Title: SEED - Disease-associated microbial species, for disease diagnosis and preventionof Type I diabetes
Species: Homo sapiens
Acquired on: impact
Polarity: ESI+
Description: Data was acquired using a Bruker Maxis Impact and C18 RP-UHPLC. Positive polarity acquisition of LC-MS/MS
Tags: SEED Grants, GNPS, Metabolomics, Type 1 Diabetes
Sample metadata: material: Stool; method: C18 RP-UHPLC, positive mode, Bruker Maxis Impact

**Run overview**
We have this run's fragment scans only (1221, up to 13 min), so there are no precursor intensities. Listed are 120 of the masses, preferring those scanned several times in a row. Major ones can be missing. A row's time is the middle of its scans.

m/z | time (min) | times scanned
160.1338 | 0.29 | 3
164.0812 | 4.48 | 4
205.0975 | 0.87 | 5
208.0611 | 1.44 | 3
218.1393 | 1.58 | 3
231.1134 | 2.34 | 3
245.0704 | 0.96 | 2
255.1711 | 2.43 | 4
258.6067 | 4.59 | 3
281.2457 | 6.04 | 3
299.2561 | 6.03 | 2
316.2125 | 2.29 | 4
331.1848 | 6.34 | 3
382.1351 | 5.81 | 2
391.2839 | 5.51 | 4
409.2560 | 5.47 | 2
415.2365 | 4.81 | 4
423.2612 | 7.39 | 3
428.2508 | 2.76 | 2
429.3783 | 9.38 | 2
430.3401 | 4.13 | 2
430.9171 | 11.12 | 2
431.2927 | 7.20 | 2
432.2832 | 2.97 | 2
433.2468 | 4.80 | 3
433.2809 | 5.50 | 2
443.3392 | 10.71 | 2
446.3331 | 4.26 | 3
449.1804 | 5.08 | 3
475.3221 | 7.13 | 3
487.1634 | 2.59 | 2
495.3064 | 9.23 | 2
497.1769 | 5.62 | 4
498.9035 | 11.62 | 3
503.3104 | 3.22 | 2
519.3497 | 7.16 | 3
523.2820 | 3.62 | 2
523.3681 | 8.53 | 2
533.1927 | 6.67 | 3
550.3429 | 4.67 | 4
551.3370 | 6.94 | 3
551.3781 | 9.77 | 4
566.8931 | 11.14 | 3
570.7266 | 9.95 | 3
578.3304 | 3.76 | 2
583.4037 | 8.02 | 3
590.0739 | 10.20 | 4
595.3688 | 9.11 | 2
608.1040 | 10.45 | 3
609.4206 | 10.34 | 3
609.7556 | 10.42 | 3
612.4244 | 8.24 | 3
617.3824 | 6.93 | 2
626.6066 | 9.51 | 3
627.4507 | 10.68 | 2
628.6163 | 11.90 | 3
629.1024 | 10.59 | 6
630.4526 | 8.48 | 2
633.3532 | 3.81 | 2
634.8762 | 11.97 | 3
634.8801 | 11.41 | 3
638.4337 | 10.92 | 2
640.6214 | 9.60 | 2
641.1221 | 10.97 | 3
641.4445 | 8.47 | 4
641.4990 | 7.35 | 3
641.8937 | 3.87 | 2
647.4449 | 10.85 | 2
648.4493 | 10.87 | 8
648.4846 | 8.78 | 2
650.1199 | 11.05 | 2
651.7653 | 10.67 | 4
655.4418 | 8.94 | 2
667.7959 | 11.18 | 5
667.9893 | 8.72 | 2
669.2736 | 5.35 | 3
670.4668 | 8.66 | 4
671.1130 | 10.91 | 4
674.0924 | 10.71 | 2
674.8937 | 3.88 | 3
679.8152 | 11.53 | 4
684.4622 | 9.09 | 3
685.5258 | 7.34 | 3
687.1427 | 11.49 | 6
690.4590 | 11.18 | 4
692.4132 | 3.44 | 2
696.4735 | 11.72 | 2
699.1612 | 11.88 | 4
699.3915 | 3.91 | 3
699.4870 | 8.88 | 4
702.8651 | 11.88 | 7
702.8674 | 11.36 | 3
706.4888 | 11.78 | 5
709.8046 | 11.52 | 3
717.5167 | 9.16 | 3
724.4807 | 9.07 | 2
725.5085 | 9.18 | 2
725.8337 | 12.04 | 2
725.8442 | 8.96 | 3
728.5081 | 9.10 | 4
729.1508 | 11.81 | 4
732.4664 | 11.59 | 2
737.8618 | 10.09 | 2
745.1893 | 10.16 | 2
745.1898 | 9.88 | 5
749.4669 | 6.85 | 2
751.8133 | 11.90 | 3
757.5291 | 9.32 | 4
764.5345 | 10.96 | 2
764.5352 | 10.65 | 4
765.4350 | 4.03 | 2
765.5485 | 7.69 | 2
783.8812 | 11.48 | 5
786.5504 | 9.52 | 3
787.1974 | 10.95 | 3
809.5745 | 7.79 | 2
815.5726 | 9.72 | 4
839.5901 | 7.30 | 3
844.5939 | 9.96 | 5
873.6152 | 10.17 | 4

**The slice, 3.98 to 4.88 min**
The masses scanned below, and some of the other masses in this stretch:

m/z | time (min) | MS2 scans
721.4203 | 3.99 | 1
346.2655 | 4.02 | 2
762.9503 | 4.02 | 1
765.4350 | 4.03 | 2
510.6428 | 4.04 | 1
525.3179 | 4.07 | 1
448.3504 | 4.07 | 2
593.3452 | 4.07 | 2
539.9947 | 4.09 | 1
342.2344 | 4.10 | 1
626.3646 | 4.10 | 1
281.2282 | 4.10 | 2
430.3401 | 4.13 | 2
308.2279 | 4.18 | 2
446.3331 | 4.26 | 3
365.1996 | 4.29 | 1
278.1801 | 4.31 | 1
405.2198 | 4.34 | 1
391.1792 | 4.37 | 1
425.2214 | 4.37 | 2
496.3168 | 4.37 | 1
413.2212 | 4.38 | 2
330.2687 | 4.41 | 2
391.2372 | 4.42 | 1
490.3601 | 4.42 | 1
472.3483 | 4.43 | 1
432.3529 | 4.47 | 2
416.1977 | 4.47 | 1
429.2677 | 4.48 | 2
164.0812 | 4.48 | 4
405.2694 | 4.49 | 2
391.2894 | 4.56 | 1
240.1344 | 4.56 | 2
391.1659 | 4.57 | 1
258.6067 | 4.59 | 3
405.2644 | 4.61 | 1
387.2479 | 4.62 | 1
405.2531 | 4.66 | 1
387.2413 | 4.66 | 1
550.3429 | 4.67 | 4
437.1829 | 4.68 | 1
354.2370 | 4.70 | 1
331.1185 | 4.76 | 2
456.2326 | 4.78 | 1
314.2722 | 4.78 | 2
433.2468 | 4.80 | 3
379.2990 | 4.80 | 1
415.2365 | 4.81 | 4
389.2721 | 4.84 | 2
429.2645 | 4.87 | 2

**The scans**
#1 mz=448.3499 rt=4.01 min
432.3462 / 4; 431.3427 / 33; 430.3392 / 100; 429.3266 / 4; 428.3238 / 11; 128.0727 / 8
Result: Best ion formula, uncertain: C26H46N3O3+. This scan alone may not settle the call. (p = 0.71).
Annotated peaks: m/z 128.0727 C6H10NO2+; m/z 430.3392 C26H44N3O2+ (H2O lost)

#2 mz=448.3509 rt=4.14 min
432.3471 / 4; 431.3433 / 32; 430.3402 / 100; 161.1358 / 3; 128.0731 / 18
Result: Best ion formula, uncertain: C26H46N3O3+. This scan alone may not settle the call. (p = 0.66).
Annotated peaks: m/z 430.3402 C26H44N3O2+ (H2O lost)

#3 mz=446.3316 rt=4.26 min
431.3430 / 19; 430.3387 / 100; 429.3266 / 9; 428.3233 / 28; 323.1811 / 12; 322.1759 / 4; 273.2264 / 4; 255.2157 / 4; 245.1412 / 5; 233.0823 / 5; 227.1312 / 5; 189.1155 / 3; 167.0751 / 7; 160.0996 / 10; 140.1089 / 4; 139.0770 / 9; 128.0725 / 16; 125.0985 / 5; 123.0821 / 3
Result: Best ion formula, uncertain: C27H44NO4+. This scan alone may not settle the call. Much of the strong signal is not assigned to this ion.

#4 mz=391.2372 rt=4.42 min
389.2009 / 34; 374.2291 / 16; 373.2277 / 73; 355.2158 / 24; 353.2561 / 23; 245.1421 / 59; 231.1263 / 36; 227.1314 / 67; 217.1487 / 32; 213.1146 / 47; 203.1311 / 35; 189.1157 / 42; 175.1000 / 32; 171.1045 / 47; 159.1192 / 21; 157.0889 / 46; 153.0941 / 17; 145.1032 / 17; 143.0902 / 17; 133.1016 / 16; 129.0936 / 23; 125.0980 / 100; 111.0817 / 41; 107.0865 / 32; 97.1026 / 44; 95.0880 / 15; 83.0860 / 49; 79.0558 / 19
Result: Best ion formula, uncertain: C19H35O8+. This scan alone may not settle the call.

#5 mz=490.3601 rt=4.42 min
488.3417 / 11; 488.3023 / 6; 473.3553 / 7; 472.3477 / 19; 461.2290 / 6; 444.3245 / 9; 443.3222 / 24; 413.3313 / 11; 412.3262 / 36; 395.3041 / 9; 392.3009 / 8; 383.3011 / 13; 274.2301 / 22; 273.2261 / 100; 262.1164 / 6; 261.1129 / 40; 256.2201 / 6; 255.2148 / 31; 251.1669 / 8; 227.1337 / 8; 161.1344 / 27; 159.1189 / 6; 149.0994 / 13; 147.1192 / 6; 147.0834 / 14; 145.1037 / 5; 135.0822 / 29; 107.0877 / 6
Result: Likely formula C29H47NO5 ([M+H]+, ion C29H48NO5+).

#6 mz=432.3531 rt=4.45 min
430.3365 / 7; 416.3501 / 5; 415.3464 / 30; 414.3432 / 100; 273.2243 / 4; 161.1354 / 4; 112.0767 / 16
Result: The ion is C27H46NO3+.

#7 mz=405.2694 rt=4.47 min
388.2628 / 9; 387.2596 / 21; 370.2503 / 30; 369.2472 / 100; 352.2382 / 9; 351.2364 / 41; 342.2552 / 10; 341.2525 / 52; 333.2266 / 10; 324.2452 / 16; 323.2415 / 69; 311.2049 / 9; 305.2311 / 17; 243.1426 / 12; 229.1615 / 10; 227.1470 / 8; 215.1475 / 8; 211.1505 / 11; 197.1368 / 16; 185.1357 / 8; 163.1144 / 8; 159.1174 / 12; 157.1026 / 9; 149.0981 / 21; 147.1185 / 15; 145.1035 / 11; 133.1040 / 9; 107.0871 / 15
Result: Likely formula C24H36O5 ([M+H]+, ion C24H37O5+). (p = 0.83). Class: Steroids and steroid derivatives.
Annotated peaks: m/z 107.0871 C8H11+; m/z 147.1185 C11H15+; m/z 149.0981 C10H13O+; m/z 157.1026 C12H13+; m/z 159.1174 C12H15+; m/z 211.1505 C16H19+; m/z 229.1615 C16H21O+; m/z 305.2311 C16H33O5+; m/z 311.2049 C21H27O2+; m/z 351.2364 C24H31O2+ (3 H2O lost); m/z 369.2472 C24H33O3+ (2 H2O lost)
Chance of each structure for C24H36O5 [M+H]+: 7beta-hydroxy-3,12-dioxo-5beta-cholan-24-oate, CC(CCC(=O)O)C1CCC2C3C(O)CC4CC(=O)CCC4(C)C3CC(=O)C12C, p=0.15; 3alpha-Hydroxy-11,12-dioxo-5beta-cholan-24-oic Acid, CC(CCC(=O)O)C1CCC2C3CCC4CC(O)CCC4(C)C3C(=O)C(=O)C12C, p=0.05; something else, p=0.80

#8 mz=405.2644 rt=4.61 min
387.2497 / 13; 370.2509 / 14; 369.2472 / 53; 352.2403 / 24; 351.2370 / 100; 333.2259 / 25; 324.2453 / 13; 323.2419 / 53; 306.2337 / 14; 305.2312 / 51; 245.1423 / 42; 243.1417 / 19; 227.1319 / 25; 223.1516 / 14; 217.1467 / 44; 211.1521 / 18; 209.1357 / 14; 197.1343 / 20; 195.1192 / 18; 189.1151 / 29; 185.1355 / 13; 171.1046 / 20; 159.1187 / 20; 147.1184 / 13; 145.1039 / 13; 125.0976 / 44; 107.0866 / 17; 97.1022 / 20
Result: Likely formula C24H36O5 ([M+H]+, ion C24H37O5+).

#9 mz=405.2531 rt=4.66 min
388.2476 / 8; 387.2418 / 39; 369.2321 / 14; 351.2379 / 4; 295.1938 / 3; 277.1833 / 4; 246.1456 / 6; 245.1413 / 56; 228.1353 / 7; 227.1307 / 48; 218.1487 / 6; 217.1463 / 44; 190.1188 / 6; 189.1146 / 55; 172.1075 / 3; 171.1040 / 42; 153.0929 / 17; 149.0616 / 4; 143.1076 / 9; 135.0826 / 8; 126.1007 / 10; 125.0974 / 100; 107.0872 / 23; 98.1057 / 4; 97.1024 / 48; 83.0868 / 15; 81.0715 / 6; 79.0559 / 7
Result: Best ion formula, uncertain: C20H37O8+.
Annotated peaks: m/z 79.0559 C6H7+; m/z 81.0715 C6H9+; m/z 83.0868 C6H11+; m/z 97.1024 C7H13+; m/z 107.0872 C8H11+; m/z 125.0974 C8H13O+; m/z 135.0826 C9H11O+; m/z 143.1076 C8H15O2+; m/z 149.0616 C9H9O2+; m/z 153.0929 C9H13O2+; m/z 189.1146 C9H17O4+; m/z 217.1463 C11H21O4+; m/z 227.1307 C12H19O4+; m/z 245.1413 C12H21O5+; m/z 369.2321 C20H33O6+ (2 H2O lost); m/z 387.2418 C20H35O7+ (H2O lost)

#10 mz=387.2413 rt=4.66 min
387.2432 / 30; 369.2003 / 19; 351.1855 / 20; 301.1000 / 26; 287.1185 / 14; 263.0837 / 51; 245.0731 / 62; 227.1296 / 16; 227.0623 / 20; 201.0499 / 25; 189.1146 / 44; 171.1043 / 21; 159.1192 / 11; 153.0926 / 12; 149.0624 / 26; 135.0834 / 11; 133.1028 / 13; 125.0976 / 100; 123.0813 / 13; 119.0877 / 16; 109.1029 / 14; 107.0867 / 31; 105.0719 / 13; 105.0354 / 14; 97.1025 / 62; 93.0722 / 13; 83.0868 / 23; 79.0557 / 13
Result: Best ion formula, uncertain: C20H35O7+. This scan alone may not settle the call.

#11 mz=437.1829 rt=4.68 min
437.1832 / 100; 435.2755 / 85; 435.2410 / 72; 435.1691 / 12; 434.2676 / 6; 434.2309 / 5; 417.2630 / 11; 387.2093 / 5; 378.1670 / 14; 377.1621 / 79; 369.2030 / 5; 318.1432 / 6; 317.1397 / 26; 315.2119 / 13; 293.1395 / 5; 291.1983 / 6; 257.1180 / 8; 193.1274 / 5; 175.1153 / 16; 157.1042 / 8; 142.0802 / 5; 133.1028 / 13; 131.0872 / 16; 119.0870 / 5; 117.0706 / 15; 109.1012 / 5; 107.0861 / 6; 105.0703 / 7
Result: Best ion formula, uncertain: C20H30NaO9+.

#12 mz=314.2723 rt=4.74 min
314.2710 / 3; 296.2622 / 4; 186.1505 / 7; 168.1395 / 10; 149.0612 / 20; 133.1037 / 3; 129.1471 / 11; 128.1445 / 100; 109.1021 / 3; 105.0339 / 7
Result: Best ion formula, uncertain: C18H36NO3+. (p = 0.80).
Annotated peaks: m/z 105.0339 C7H5O+; m/z 128.1445 C8H18N+; m/z 168.1395 C10H18NO+; m/z 186.1505 C10H20NO2+; m/z 314.2710 precursor

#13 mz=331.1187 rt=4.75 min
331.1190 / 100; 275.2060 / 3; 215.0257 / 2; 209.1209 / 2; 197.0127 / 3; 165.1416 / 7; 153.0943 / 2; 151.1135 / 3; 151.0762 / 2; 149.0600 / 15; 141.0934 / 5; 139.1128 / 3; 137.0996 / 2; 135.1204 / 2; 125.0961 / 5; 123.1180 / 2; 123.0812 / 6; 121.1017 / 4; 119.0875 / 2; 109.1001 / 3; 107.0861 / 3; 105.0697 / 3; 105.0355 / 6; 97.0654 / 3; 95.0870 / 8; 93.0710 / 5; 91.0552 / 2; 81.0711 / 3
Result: Best ion formula, uncertain: C18H19O6+. This scan alone may not settle the call. (p = 0.70).
Annotated peaks: m/z 81.0711 C6H9+; m/z 91.0552 C7H7+; m/z 93.0710 C7H9+; m/z 95.0870 C7H11+; m/z 97.0654 C6H9O+; m/z 105.0355 C7H5O+; m/z 105.0697 C8H9+; m/z 107.0861 C8H11+; m/z 109.1001 C8H13+; m/z 119.0875 C9H11+; m/z 121.1017 C9H13+; m/z 123.0812 C8H11O+; m/z 125.0961 C8H13O+; m/z 149.0600 C9H9O2+; m/z 151.0762 C9H11O2+; m/z 151.1135 C10H15O+; m/z 331.1190 precursor

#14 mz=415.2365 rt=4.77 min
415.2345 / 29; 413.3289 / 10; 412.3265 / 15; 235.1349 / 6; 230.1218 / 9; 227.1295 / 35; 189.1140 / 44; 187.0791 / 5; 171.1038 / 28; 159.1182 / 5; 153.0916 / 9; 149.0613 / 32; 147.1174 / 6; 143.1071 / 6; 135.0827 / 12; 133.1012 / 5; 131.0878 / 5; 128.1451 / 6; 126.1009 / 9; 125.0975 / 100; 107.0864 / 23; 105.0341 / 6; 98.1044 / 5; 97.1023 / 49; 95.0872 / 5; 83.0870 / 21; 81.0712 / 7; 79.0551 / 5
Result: Best ion formula, uncertain: C21H35O8+. (p = 0.67).
Annotated peaks: m/z 79.0551 C6H7+; m/z 81.0712 C6H9+; m/z 83.0870 C6H11+; m/z 95.0872 C7H11+; m/z 97.1023 C7H13+; m/z 105.0341 C7H5O+; m/z 107.0864 C8H11+; m/z 125.0975 C8H13O+; m/z 133.1012 C10H13+; m/z 143.1071 C8H15O2+; m/z 147.1174 C11H15+; m/z 149.0613 C9H9O2+; m/z 153.0916 C9H13O2+; m/z 159.1182 C12H15+; m/z 171.1038 C9H15O3+; m/z 189.1140 C9H17O4+; m/z 227.1295 C12H19O4+; m/z 235.1349 C14H19O3+; m/z 415.2345 precursor

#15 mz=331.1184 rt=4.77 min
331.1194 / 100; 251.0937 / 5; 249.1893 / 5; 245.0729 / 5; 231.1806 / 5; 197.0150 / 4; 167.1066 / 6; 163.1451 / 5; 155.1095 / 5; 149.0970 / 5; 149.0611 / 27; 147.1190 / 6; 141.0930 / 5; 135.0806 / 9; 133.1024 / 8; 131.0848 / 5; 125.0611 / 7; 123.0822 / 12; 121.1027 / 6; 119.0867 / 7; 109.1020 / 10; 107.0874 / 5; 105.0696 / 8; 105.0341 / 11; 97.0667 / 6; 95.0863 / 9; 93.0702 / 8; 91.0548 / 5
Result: Likely formula C18H18O6 ([M+H]+, ion C18H19O6+). This scan alone may not settle the call. (p = 0.75).
Annotated peaks: m/z 91.0548 C7H7+; m/z 93.0702 C7H9+; m/z 95.0863 C7H11+; m/z 97.0667 C6H9O+; m/z 105.0341 C7H5O+; m/z 105.0696 C8H9+; m/z 107.0874 C8H11+; m/z 109.1020 C8H13+; m/z 119.0867 C9H11+; m/z 121.1027 C9H13+; m/z 123.0822 C8H11O+; m/z 125.0611 C7H9O2+; m/z 131.0848 C10H11+; m/z 133.1024 C10H13+; m/z 135.0806 C9H11O+; m/z 141.0930 C8H13O2+; m/z 147.1190 C11H15+; m/z 149.0611 C9H9O2+; m/z 149.0970 C10H13O+; m/z 167.1066 C10H15O2+; m/z 251.0937 C13H15O5+ (C5H4O lost); m/z 331.1194 precursor
Chance of each structure for C18H18O6 [M+H]+: O=C(OCCOOCCOC(=O)c1ccccc1)c1ccccc1 (in silico), p=0.08; O=C(OCCOCCOC(=O)c1ccccc1O)c1ccccc1 (in silico), p=0.03; something else, p=0.89

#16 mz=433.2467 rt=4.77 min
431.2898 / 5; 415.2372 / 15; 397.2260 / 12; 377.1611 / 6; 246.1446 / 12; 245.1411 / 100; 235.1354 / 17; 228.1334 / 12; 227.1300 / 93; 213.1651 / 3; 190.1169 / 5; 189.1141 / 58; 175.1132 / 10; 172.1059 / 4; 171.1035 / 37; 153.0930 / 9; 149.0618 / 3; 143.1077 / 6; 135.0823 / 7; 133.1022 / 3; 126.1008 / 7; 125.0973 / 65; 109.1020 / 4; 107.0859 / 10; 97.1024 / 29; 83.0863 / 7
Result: Best ion formula, uncertain: C21H37O9+.
Annotated peaks: m/z 83.0863 C6H11+; m/z 97.1024 C7H13+; m/z 107.0859 C8H11+; m/z 125.0973 C8H13O+; m/z 135.0823 C9H11O+; m/z 143.1077 C8H15O2+; m/z 153.0930 C9H13O2+; m/z 171.1035 C9H15O3+; m/z 175.1132 C12H15O+; m/z 189.1141 C9H17O4+; m/z 227.1300 C12H19O4+; m/z 235.1354 C14H19O3+; m/z 245.1411 C12H21O5+; m/z 397.2260 C21H33O7+ (2 H2O lost); m/z 415.2372 C21H35O8+ (H2O lost)

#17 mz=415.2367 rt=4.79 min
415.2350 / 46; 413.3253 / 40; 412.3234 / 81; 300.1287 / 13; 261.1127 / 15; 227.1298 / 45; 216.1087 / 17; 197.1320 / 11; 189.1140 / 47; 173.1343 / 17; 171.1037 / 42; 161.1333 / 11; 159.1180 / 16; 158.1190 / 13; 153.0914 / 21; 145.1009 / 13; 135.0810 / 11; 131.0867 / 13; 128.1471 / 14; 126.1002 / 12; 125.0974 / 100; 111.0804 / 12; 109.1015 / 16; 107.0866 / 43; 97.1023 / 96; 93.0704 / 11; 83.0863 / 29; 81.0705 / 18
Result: Best ion formula, uncertain: C21H35O8+. (p = 0.76).
Annotated peaks: m/z 81.0705 C6H9+; m/z 83.0863 C6H11+; m/z 93.0704 C7H9+; m/z 97.1023 C7H13+; m/z 107.0866 C8H11+; m/z 109.1015 C8H13+; m/z 111.0804 C7H11O+; m/z 125.0974 C8H13O+; m/z 131.0867 C10H11+; m/z 135.0810 C9H11O+; m/z 145.1009 C11H13+; m/z 153.0914 C9H13O2+; m/z 159.1180 C12H15+; m/z 161.1333 C12H17+; m/z 171.1037 C9H15O3+; m/z 173.1343 C13H17+; m/z 189.1140 C9H17O4+; m/z 197.1320 C15H17+; m/z 227.1298 C12H19O4+; m/z 415.2350 precursor

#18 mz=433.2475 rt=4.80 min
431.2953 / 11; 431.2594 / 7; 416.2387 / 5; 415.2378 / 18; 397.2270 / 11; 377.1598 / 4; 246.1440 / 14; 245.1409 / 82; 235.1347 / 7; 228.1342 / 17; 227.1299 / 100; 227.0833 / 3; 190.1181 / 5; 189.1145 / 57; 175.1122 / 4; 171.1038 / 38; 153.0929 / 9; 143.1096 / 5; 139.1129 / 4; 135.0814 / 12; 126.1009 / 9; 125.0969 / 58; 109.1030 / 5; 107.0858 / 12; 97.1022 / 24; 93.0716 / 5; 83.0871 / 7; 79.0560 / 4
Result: Best ion formula, uncertain: C21H37O9+.
Annotated peaks: m/z 83.0871 C6H11+; m/z 93.0716 C7H9+; m/z 97.1022 C7H13+; m/z 107.0858 C8H11+; m/z 109.1030 C8H13+; m/z 125.0969 C8H13O+; m/z 135.0814 C9H11O+; m/z 153.0929 C9H13O2+; m/z 171.1038 C9H15O3+; m/z 175.1122 C12H15O+; m/z 189.1145 C9H17O4+; m/z 227.1299 C12H19O4+; m/z 235.1347 C14H19O3+; m/z 245.1409 C12H21O5+; m/z 397.2270 C21H33O7+ (2 H2O lost); m/z 415.2378 C21H35O8+ (H2O lost)

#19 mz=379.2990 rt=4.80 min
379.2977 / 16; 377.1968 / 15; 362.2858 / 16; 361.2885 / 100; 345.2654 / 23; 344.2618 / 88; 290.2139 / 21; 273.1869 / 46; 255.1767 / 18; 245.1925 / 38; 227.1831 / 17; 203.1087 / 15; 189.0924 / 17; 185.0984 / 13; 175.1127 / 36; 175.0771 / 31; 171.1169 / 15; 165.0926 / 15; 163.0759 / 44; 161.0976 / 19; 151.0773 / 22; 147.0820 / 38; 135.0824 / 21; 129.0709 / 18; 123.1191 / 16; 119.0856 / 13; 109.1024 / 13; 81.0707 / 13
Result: Best ion formula, uncertain: C22H39N2O3+. (p = 0.74).
Annotated peaks: m/z 81.0707 C6H9+; m/z 109.1024 C8H13+; m/z 119.0856 C9H11+; m/z 129.0709 C10H9+; m/z 135.0824 C9H11O+; m/z 147.0820 C10H11O+; m/z 151.0773 C9H11O2+; m/z 161.0976 C11H13O+; m/z 163.0759 C10H11O2+; m/z 165.0926 C10H13O2+; m/z 171.1169 C13H15+; m/z 175.0771 C11H11O2+; m/z 175.1127 C12H15O+; m/z 185.0984 C13H13O+; m/z 189.0924 C12H13O2+; m/z 203.1087 C13H15O2+; m/z 245.1925 C17H25O+; m/z 290.2139 C18H28NO2+ (C4H11NO lost); m/z 344.2618 C22H34NO2+ (H2O + NH3 lost); m/z 361.2885 C22H37N2O2+ (H2O lost); m/z 379.2977 precursor

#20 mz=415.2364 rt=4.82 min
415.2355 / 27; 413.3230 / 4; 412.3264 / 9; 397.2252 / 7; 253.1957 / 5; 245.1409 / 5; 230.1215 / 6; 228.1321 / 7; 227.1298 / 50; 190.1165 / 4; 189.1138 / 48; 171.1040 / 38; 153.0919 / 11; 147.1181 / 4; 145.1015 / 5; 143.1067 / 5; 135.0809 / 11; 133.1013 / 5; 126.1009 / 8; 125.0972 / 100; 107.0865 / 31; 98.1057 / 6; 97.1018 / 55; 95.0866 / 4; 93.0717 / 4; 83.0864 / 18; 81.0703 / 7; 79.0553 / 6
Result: Best ion formula, uncertain: C21H35O8+. (p = 0.67).
Annotated peaks: m/z 79.0553 C6H7+; m/z 81.0703 C6H9+; m/z 83.0864 C6H11+; m/z 93.0717 C7H9+; m/z 97.1018 C7H13+; m/z 107.0865 C8H11+; m/z 125.0972 C8H13O+; m/z 133.1013 C10H13+; m/z 135.0809 C9H11O+; m/z 143.1067 C8H15O2+; m/z 145.1015 C11H13+; m/z 147.1181 C11H15+; m/z 153.0919 C9H13O2+; m/z 171.1040 C9H15O3+; m/z 189.1138 C9H17O4+; m/z 227.1298 C12H19O4+; m/z 245.1409 C12H21O5+; m/z 253.1957 C19H25+; m/z 397.2252 C21H33O7+ (H2O lost); m/z 415.2355 precursor

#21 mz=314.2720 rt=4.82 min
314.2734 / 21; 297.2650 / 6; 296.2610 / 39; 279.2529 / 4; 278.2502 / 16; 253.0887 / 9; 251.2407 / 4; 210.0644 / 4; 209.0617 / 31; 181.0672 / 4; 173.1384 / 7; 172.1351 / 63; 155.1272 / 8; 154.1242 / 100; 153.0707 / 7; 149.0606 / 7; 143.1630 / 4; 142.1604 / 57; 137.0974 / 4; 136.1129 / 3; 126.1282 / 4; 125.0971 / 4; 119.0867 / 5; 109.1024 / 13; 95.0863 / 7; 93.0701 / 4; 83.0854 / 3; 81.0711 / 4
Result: Best ion formula, uncertain: C18H36NO3+. This scan alone may not settle the call. (p = 0.79).
Annotated peaks: m/z 95.0863 C7H11+; m/z 109.1024 C8H13+; m/z 119.0867 C9H11+; m/z 137.0974 C9H13O+; m/z 142.1604 C9H20N+; m/z 154.1242 C9H16NO+; m/z 172.1351 C9H18NO2+; m/z 278.2502 C18H32NO+ (2 H2O lost); m/z 296.2610 C18H34NO2+ (H2O lost)

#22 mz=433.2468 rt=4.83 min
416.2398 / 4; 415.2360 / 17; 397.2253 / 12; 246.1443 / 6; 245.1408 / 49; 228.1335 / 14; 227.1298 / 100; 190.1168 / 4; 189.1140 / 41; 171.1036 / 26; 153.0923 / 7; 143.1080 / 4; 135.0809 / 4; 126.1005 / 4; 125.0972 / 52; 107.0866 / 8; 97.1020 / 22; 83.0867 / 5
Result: Best ion formula, uncertain: C21H37O9+.
Annotated peaks: m/z 83.0867 C6H11+; m/z 97.1020 C7H13+; m/z 107.0866 C8H11+; m/z 125.0972 C8H13O+; m/z 135.0809 C9H11O+; m/z 143.1080 C8H15O2+; m/z 153.0923 C9H13O2+; m/z 171.1036 C9H15O3+; m/z 189.1140 C9H17O4+; m/z 227.1298 C12H19O4+; m/z 245.1408 C12H21O5+; m/z 397.2253 C21H33O7+ (2 H2O lost); m/z 415.2360 C21H35O8+ (H2O lost)

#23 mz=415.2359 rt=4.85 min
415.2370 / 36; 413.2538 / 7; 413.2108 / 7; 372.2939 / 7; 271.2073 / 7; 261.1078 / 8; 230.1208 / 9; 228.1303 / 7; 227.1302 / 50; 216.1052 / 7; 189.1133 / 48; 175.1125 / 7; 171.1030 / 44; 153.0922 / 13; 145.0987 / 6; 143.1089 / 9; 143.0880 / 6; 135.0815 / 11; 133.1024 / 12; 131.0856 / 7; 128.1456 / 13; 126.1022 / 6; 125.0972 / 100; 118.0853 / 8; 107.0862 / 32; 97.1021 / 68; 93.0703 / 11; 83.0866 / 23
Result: Best ion formula, uncertain: C21H35O8+. (p = 0.67).
Annotated peaks: m/z 83.0866 C6H11+; m/z 93.0703 C7H9+; m/z 97.1021 C7H13+; m/z 107.0862 C8H11+; m/z 125.0972 C8H13O+; m/z 131.0856 C10H11+; m/z 133.1024 C10H13+; m/z 135.0815 C9H11O+; m/z 143.1089 C8H15O2+; m/z 153.0922 C9H13O2+; m/z 171.1030 C9H15O3+; m/z 175.1125 C12H15O+; m/z 189.1133 C9H17O4+; m/z 227.1302 C12H19O4+; m/z 271.2073 C19H27O+; m/z 415.2370 precursor

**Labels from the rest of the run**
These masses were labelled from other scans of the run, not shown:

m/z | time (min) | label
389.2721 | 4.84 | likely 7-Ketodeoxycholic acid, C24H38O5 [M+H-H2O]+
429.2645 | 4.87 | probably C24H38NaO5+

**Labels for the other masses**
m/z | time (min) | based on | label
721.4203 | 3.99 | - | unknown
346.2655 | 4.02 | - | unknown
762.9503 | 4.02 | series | likely a PEG-type polymer or detergent, one of a series with steps of C2H4O
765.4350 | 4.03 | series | likely a PEG-type polymer or detergent, one of a series with steps of C2H4O
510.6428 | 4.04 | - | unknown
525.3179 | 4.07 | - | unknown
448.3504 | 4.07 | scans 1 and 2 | tentatively C26H46N3O3+
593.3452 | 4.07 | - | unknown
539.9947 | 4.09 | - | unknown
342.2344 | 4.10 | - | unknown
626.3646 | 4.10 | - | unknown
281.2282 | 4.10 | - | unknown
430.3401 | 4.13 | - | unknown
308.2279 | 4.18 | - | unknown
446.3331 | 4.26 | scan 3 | tentatively C27H44NO4+ (the spectrum may be mixed)
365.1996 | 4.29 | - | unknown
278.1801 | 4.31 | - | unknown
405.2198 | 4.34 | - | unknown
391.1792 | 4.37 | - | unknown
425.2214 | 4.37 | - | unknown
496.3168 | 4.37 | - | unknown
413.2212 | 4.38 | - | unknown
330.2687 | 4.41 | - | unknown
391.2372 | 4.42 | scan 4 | tentatively C19H35O8+
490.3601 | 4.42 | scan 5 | probably C29H47NO5 [M+H]+
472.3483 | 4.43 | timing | probably [M+H-H2O]+ of the molecule that gives 490.3601 (C29H47NO5)
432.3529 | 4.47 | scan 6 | probably C27H46NO3+
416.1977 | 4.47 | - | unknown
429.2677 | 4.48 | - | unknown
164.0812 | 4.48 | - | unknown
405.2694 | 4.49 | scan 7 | probably C24H36O5 [M+H]+
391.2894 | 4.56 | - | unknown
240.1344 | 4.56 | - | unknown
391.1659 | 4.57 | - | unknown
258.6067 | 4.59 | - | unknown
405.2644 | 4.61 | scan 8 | probably C24H36O5 [M+H]+
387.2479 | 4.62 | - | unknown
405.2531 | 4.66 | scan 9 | tentatively C20H37O8+
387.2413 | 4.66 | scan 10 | tentatively C20H35O7+
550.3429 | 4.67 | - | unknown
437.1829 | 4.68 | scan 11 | tentatively C20H30NaO9+
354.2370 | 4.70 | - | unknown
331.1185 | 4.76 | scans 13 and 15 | probably C18H18O6 [M+H]+
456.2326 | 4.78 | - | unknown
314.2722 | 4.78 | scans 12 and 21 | tentatively C18H36NO3+
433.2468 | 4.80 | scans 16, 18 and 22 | tentatively C21H37O9+
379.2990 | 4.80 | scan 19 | tentatively C22H39N2O3+
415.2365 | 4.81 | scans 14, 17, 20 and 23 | tentatively C21H35O8+

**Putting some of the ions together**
- At 4.42 min, 2 masses probably come from one molecule, C29H47NO5: 490.3601 [M+H]+ and 472.3483 [M+H-H2O]+.